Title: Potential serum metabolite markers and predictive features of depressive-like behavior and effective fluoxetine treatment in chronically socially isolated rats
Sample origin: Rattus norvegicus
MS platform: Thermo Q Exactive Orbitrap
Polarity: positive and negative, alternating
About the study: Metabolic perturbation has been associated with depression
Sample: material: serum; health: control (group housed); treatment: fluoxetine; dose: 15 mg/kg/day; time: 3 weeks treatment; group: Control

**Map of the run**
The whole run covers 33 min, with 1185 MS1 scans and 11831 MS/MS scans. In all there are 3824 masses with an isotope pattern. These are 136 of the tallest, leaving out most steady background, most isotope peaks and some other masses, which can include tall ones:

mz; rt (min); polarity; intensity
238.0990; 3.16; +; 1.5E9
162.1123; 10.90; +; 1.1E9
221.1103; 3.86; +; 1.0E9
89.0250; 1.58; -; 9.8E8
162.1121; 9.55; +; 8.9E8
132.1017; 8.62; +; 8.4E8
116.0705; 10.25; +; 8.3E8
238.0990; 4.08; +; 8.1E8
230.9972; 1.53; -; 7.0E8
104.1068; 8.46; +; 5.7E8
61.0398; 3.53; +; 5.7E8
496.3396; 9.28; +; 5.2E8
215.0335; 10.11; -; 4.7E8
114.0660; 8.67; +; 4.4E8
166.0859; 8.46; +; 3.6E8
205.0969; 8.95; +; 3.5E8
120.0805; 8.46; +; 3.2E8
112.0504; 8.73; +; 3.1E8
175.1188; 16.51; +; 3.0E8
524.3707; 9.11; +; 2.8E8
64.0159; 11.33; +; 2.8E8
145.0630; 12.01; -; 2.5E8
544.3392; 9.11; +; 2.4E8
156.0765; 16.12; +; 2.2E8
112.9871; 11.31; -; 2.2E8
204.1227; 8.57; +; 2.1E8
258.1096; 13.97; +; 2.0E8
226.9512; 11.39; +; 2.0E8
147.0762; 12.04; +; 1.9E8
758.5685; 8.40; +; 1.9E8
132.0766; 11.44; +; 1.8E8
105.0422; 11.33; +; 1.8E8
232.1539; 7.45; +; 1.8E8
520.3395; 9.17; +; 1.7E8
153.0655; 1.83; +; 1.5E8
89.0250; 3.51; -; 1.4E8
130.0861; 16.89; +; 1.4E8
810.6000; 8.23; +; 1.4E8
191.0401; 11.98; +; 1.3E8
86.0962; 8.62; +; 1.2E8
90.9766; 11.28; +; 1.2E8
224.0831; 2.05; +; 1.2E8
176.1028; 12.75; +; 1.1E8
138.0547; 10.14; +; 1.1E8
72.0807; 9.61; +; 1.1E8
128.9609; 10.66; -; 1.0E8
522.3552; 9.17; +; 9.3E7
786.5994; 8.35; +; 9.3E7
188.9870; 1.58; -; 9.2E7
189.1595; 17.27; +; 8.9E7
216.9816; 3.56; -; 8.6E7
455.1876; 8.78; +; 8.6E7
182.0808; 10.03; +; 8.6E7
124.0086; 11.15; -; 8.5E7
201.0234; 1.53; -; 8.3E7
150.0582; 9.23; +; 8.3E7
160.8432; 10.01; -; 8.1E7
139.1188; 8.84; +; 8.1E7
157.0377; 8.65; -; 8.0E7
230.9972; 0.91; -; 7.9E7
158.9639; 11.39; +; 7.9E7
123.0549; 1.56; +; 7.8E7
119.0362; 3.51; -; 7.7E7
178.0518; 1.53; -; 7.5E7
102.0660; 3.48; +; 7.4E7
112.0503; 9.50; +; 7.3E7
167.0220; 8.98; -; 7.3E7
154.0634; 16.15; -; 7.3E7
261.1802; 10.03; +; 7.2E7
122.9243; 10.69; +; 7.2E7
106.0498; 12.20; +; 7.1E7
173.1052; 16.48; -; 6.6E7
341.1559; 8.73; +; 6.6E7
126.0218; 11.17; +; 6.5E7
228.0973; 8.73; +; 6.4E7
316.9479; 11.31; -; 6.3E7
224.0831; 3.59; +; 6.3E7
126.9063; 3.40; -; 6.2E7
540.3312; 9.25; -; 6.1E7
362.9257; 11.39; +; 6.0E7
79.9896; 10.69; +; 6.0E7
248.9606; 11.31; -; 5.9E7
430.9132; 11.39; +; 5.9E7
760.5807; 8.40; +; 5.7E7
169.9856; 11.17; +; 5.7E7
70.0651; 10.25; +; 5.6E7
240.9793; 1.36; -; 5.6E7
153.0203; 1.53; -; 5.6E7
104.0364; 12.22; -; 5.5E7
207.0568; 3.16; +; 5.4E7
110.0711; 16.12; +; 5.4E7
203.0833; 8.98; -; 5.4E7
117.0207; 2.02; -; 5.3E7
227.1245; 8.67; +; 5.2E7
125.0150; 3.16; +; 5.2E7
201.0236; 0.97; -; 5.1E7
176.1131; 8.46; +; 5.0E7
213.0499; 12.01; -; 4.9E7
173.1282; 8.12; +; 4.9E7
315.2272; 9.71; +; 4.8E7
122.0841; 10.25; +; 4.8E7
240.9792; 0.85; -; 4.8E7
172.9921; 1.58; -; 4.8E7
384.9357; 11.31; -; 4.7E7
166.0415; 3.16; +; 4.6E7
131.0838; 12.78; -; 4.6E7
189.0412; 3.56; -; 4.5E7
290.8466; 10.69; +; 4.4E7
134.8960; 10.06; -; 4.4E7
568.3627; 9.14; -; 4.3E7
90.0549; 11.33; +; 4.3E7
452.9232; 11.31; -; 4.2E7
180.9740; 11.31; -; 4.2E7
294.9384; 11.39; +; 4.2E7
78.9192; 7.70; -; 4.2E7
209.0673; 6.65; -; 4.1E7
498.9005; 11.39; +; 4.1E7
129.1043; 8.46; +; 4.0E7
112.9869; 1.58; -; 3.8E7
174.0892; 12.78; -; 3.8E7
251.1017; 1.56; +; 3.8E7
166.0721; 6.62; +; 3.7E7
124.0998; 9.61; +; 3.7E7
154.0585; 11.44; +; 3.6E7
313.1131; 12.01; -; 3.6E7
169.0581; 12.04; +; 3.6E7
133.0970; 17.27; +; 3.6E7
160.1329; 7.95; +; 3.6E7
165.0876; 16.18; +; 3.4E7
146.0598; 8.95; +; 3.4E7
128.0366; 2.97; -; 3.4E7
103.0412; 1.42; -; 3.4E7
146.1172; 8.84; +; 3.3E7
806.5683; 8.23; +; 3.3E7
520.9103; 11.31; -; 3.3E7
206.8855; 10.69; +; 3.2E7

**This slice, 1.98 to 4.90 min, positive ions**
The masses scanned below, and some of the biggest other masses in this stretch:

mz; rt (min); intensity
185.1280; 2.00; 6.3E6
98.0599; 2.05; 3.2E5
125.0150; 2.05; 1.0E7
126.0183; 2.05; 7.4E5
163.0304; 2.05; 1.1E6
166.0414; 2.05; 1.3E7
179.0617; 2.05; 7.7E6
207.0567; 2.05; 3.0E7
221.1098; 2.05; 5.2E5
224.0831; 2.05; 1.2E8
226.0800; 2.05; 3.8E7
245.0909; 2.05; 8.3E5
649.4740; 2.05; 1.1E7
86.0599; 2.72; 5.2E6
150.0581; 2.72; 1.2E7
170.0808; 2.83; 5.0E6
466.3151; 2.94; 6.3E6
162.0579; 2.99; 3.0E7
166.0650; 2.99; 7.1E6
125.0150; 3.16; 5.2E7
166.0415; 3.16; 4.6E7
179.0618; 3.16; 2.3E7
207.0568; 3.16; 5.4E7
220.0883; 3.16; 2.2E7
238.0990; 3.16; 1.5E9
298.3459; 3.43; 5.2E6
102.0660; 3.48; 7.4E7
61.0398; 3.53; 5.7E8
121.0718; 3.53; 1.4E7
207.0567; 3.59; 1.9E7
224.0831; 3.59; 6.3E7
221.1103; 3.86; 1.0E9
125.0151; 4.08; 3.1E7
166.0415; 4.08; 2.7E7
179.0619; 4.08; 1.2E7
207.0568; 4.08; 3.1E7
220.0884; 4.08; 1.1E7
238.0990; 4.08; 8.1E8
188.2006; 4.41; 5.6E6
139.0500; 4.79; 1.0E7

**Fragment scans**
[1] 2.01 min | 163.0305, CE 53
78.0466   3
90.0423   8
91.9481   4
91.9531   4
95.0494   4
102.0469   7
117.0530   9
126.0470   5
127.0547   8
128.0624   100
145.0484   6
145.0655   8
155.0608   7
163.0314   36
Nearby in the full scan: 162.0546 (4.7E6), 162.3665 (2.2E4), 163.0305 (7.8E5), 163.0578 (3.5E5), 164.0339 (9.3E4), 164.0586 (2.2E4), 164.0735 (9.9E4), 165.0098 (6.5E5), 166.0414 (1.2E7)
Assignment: Best ion formula, uncertain: C10H8Cl+. This spectrum alone may not be enough to confirm it.
Peak formulas, by exact mass:
- m/z 163.0314 C10H8Cl+ (precursor)
- m/z 128.0624 C10H8+•
- m/z 127.0547 C10H7+ loss of HCl

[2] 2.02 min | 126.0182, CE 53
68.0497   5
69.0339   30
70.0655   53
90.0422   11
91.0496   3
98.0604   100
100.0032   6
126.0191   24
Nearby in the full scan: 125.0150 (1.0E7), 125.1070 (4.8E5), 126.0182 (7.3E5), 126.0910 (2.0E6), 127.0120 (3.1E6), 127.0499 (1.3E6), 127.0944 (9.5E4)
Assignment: No annotation. The spectrum may be mixed.

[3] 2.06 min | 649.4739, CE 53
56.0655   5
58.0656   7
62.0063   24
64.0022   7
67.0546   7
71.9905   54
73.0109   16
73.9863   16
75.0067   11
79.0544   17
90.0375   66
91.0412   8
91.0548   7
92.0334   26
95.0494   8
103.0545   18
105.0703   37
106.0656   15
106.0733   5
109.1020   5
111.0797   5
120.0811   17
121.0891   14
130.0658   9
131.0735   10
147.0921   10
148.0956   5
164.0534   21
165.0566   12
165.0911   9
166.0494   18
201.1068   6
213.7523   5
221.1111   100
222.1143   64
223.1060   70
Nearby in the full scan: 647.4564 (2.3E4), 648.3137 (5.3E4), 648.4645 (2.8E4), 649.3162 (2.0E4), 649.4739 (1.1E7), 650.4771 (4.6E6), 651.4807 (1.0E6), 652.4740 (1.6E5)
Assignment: Unknown.

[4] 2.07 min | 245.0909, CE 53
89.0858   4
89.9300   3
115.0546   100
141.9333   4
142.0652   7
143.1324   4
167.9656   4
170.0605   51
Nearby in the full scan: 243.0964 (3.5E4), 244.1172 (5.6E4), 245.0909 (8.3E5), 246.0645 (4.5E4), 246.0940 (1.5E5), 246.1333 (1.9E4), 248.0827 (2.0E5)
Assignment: C13H13N2O3+; most likely C13H12N2O3 as [M+H]+. No structure assigned.
Peak formulas, by exact mass:
- m/z 170.0605 C11H8NO+ loss of C2H5NO2
- m/z 142.0652 C10H8N+
- m/z 115.0546 C9H7+
Chance of each structure for C13H12N2O3 [M+H]+:
- 2-[3-(1H-indol-2-yl)prop-2-enoylamino]acetic acid, O=C(O)CNC(=O)C=Cc1cc2ccccc2[nH]1 21%
- Indolyl-3-acryloylglycine, O=C(O)CNC(=O)C=Cc1c[nH]c2ccccc12 18%
- other 61%

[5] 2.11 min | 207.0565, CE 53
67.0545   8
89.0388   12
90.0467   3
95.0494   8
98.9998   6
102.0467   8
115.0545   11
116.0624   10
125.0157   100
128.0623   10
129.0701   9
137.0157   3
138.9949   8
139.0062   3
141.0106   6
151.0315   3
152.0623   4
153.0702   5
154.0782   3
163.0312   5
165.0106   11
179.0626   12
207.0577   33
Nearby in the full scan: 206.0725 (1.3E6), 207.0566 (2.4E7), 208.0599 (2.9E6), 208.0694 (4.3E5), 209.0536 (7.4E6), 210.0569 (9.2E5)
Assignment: The ion is C12H12ClO+.
Peak formulas, by exact mass:
- m/z 207.0577 C12H12ClO+ (precursor)
- m/z 179.0626 C11H12Cl+ loss of CO
- m/z 165.0106 C9H6ClO+ loss of C3H6
- m/z 163.0312 C10H8Cl+ loss of C2H4O
- m/z 153.0702 C12H9+
- m/z 141.0106 C7H6ClO+ loss of C5H6
- m/z 138.9949 C7H4ClO+ loss of C5H8
- m/z 129.0701 C10H9+ loss of C2H3ClO
- m/z 128.0623 C10H8+•
- m/z 125.0157 C7H6Cl+ loss of C5H6O
- m/z 115.0545 C9H7+ loss of C3H5ClO
- m/z 98.9998 C5H4Cl+
- m/z 95.0494 C6H7O+
- m/z 89.0388 C7H5+
- m/z 67.0545 C5H7+
Chance of each structure for C12H13ClO2 [M+H-H2O]+:
- 2-(2-chlorophenyl)-2-hydroxycyclohexan-1-one, O=C1CCCCC1(O)c1ccccc1Cl 15%
- other 85%

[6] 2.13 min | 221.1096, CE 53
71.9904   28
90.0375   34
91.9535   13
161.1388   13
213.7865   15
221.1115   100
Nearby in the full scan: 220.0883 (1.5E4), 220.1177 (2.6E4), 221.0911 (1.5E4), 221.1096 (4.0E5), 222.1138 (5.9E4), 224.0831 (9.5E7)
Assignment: C12H16N2S, seen as [M+H]+; assigned to Xylazine, Cc1cccc(C)c1NC1=NCCCS1.
Peak formulas, by exact mass:
- m/z 221.1115 C12H17N2S+ (precursor)
- m/z 90.0375 C3H8NS+
- m/z 71.9904 C2H2NS+
Chance of each structure for C12H16N2S [M+H]+:
- Xylazine, Cc1cccc(C)c1NC1=NCCCS1 97%
- other 3%

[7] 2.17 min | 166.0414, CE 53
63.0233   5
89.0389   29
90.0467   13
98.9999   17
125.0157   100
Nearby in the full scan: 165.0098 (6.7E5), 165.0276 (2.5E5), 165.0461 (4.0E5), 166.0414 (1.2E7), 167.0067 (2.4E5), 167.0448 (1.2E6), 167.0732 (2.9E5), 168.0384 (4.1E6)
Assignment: The ion is C9H9ClN+. Class: Benzene and substituted derivatives.
Peak formulas, by exact mass:
- m/z 125.0157 C7H6Cl+ loss of C2H3N
- m/z 98.9999 C5H4Cl+ loss of C4H5N
- m/z 90.0467 C7H6+•
- m/z 89.0389 C7H5+ loss of C2H4ClN
- m/z 63.0233 C5H3+

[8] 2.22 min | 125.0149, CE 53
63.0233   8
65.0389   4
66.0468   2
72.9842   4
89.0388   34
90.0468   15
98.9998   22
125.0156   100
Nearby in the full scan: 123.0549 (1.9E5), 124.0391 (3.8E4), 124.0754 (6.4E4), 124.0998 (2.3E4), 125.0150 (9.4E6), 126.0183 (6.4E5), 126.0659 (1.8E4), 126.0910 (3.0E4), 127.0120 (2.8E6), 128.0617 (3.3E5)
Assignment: Appears at about the same time as scan 5, which has this ion among its fragments, so it may be a piece formed before the scan. Going by this scan only: The ion is C7H6Cl+.
Peak formulas, by exact mass:
- m/z 125.0156 C7H6Cl+ (precursor)
- m/z 98.9998 C5H4Cl+ loss of C2H2
- m/z 90.0468 C7H6+•
- m/z 89.0388 C7H5+ loss of HCl
- m/z 72.9842 C3H2Cl+ loss of C4H4
- m/z 65.0389 C5H5+ loss of C2HCl
- m/z 63.0233 C5H3+ loss of C2H3Cl

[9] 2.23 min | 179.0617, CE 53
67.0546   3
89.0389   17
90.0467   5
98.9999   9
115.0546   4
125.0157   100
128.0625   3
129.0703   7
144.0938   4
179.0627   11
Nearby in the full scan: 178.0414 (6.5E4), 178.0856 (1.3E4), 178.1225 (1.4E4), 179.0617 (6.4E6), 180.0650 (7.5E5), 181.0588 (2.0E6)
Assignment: The ion is C11H12Cl+. Class: Benzene and substituted derivatives.
Peak formulas, by exact mass:
- m/z 179.0627 C11H12Cl+ (precursor)
- m/z 129.0703 C10H9+ loss of CH3Cl
- m/z 125.0157 C7H6Cl+ loss of C4H6
- m/z 115.0546 C9H7+ loss of C2H5Cl
- m/z 98.9999 C5H4Cl+ loss of C6H8
- m/z 89.0389 C7H5+ loss of C4H7Cl

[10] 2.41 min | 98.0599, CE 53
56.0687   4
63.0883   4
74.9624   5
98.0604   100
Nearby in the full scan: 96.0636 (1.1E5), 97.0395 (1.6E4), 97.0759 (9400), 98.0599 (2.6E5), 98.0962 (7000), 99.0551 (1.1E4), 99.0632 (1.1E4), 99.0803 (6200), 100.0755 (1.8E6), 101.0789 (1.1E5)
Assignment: Best ion formula, uncertain: C5H8NO+. This scan alone may not settle the call.

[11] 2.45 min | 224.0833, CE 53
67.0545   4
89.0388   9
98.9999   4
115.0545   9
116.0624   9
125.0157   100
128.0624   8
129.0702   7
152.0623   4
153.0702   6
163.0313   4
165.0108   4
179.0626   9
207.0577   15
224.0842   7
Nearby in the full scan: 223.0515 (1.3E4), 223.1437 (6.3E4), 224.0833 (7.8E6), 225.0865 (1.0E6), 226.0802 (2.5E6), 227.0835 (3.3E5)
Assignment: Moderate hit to Norketamine, NC1(c2ccccc2Cl)CCCCC1=O; C12H14ClNO as [M+H]+. The formula is firmer than the structure.
Peak formulas, by exact mass:
- m/z 224.0842 C12H15ClNO+ (precursor)
- m/z 207.0577 C12H12ClO+ loss of NH3
- m/z 179.0626 C11H12Cl+ loss of CH3NO
- m/z 165.0108 C9H6ClO+ loss of C3H9N
- m/z 163.0313 C10H8Cl+ loss of C2H7NO
- m/z 129.0702 C10H9+ loss of C2H6ClNO
- m/z 125.0157 C7H6Cl+ loss of C5H9NO
- m/z 115.0545 C9H7+
- m/z 67.0545 C5H7+

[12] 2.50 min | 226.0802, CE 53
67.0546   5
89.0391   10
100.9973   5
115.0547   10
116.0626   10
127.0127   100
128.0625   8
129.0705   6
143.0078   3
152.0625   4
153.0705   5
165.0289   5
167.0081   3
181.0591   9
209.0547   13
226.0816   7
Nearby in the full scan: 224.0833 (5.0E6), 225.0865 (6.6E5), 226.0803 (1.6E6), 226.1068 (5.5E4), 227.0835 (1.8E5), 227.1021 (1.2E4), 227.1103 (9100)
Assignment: The ion is C12H15ClNO+. The selected precursor is its M+2 isotope peak.

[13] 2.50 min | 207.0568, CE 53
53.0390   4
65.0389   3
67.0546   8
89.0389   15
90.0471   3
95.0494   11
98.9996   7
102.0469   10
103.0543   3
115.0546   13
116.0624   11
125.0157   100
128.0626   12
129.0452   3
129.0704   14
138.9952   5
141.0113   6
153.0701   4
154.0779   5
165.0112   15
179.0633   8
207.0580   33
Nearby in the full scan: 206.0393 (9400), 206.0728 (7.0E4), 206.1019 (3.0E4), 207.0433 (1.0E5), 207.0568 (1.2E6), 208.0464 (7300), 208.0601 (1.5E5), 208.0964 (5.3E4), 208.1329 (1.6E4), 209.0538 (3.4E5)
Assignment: Elutes with scan 11, and together they fit one molecule, C12H14ClNO, as [M+H]+ there and [M+H-NH3]+ here. That would make the ion C12H12ClO+.
Peak formulas, by exact mass:
- m/z 207.0580 C12H12ClO+ (precursor)
- m/z 179.0633 C11H12Cl+ loss of CO
- m/z 165.0112 C9H6ClO+ loss of C3H6
- m/z 153.0701 C12H9+
- m/z 141.0113 C7H6ClO+ loss of C5H6
- m/z 138.9952 C7H4ClO+ loss of C5H8
- m/z 129.0704 C10H9+ loss of C2H3ClO
- m/z 128.0626 C10H8+•
- m/z 125.0157 C7H6Cl+ loss of C5H6O
- m/z 116.0624 C9H8+•
- m/z 115.0546 C9H7+ loss of C3H5ClO
- m/z 102.0469 C8H6+•
- m/z 98.9996 C5H4Cl+
- m/z 95.0494 C6H7O+
- m/z 89.0389 C7H5+
- m/z 67.0546 C5H7+

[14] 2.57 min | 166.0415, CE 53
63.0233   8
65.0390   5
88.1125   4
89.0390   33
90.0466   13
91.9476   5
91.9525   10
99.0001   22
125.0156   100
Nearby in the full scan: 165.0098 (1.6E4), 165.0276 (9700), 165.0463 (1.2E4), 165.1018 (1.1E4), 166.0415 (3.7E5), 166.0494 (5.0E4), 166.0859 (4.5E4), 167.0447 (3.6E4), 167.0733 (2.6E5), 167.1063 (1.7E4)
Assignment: The ion is C9H9ClN+. Class: Benzene and substituted derivatives.
Peak formulas, by exact mass:
- m/z 125.0156 C7H6Cl+ loss of C2H3N
- m/z 99.0001 C5H4Cl+ loss of C4H5N
- m/z 90.0466 C7H6+•
- m/z 89.0390 C7H5+ loss of C2H4ClN
- m/z 65.0390 C5H5+
- m/z 63.0233 C5H3+

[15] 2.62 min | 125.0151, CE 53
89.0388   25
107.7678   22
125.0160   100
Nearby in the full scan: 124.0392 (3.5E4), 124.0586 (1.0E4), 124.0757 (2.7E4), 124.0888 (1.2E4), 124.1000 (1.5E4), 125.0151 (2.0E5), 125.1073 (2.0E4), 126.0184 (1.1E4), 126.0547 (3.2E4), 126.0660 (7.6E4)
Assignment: Elutes with scan 11, which has this ion among its fragments, so it may be a piece broken off in the ion source. Without that clue: C7H6Cl+; most likely C7H5Cl as [M+H]+. No structure assigned. This scan alone may not settle the call.
Peak formulas, by exact mass:
- m/z 125.0160 C7H6Cl+ (precursor)
- m/z 89.0388 C7H5+ loss of HCl

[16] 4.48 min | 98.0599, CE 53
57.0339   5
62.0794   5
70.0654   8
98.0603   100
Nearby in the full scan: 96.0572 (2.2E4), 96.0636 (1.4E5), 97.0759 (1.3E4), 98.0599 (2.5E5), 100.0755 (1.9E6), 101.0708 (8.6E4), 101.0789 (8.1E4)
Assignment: The ion is C5H8NO+.
Peak formulas, by exact mass:
- m/z 98.0603 C5H8NO+ (precursor)
- m/z 70.0654 C4H8N+ loss of CO
- m/z 57.0339 C3H5O+ loss of C2H3N

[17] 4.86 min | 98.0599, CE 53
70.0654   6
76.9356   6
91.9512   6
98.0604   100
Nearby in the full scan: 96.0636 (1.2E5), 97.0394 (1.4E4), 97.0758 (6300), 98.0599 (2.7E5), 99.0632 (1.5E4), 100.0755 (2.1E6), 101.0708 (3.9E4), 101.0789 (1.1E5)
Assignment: Best ion formula, uncertain: C5H8NO+.

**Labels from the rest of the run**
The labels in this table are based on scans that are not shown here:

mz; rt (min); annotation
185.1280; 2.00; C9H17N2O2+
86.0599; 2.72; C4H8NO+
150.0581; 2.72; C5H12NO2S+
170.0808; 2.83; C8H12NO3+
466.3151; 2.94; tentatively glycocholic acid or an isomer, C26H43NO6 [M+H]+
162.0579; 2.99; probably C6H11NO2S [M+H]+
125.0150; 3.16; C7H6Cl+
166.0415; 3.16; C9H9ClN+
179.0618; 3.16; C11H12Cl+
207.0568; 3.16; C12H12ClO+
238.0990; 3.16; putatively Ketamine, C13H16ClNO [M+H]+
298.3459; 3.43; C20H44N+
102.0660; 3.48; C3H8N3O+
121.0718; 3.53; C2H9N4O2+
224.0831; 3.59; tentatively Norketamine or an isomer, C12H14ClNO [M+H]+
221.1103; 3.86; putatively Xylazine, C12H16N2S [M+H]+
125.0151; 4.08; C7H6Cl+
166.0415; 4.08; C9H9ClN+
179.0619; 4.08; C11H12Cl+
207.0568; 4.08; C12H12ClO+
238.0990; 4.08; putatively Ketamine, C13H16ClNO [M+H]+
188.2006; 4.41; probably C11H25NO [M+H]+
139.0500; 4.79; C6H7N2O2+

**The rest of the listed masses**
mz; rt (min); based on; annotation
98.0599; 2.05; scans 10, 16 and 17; tentatively C5H8NO+
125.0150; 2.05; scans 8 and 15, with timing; C7H6Cl+, probably an in-source fragment of the molecule that gives 224.0831 (tentatively Norketamine or an isomer)
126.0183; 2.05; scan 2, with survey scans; probably an isotope peak of 125.0150
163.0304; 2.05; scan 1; tentatively C10H8Cl+
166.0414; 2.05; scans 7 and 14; C9H9ClN+
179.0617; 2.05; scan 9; C11H12Cl+
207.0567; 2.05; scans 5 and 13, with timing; probably [M+H-NH3]+ of the molecule that gives 224.0831 (tentatively Norketamine or an isomer)
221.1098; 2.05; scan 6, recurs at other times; Xylazine, C12H16N2S [M+H]+ (perhaps background, or a peak's tail)
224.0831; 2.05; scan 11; tentatively Norketamine or an isomer, C12H14ClNO [M+H]+
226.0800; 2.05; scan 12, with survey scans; probably an isotope peak of 224.0831
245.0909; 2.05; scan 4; probably C13H12N2O3 [M+H]+
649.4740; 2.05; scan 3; unassigned
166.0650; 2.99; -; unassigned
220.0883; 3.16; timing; probably [M+H-H2O]+ of the molecule that gives 238.0990 (putatively Ketamine)
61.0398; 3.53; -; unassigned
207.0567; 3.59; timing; probably [M+H-NH3]+ of the molecule that gives 224.0831 (tentatively Norketamine or an isomer)
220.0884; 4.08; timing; probably [M+H-H2O]+ of the molecule that gives 238.0990 (putatively Ketamine)

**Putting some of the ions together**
- At 2.05 min, 3 masses probably come from one molecule, tentatively Norketamine or an isomer (C12H14ClNO): 224.0831 [M+H]+, 207.0567 [M+H-NH3]+ and 125.0150 fragment.
- At 3.16 min, 2 masses probably come from one molecule, putatively Ketamine (C13H16ClNO): 238.0990 [M+H]+ and 220.0883 [M+H-H2O]+.
- At 3.59 min, 2 masses probably come from one molecule, tentatively Norketamine or an isomer (C12H14ClNO): 224.0831 [M+H]+ and 207.0567 [M+H-NH3]+.
- At 4.08 min, 2 masses probably come from one molecule, putatively Ketamine (C13H16ClNO): 238.0990 [M+H]+ and 220.0884 [M+H-H2O]+.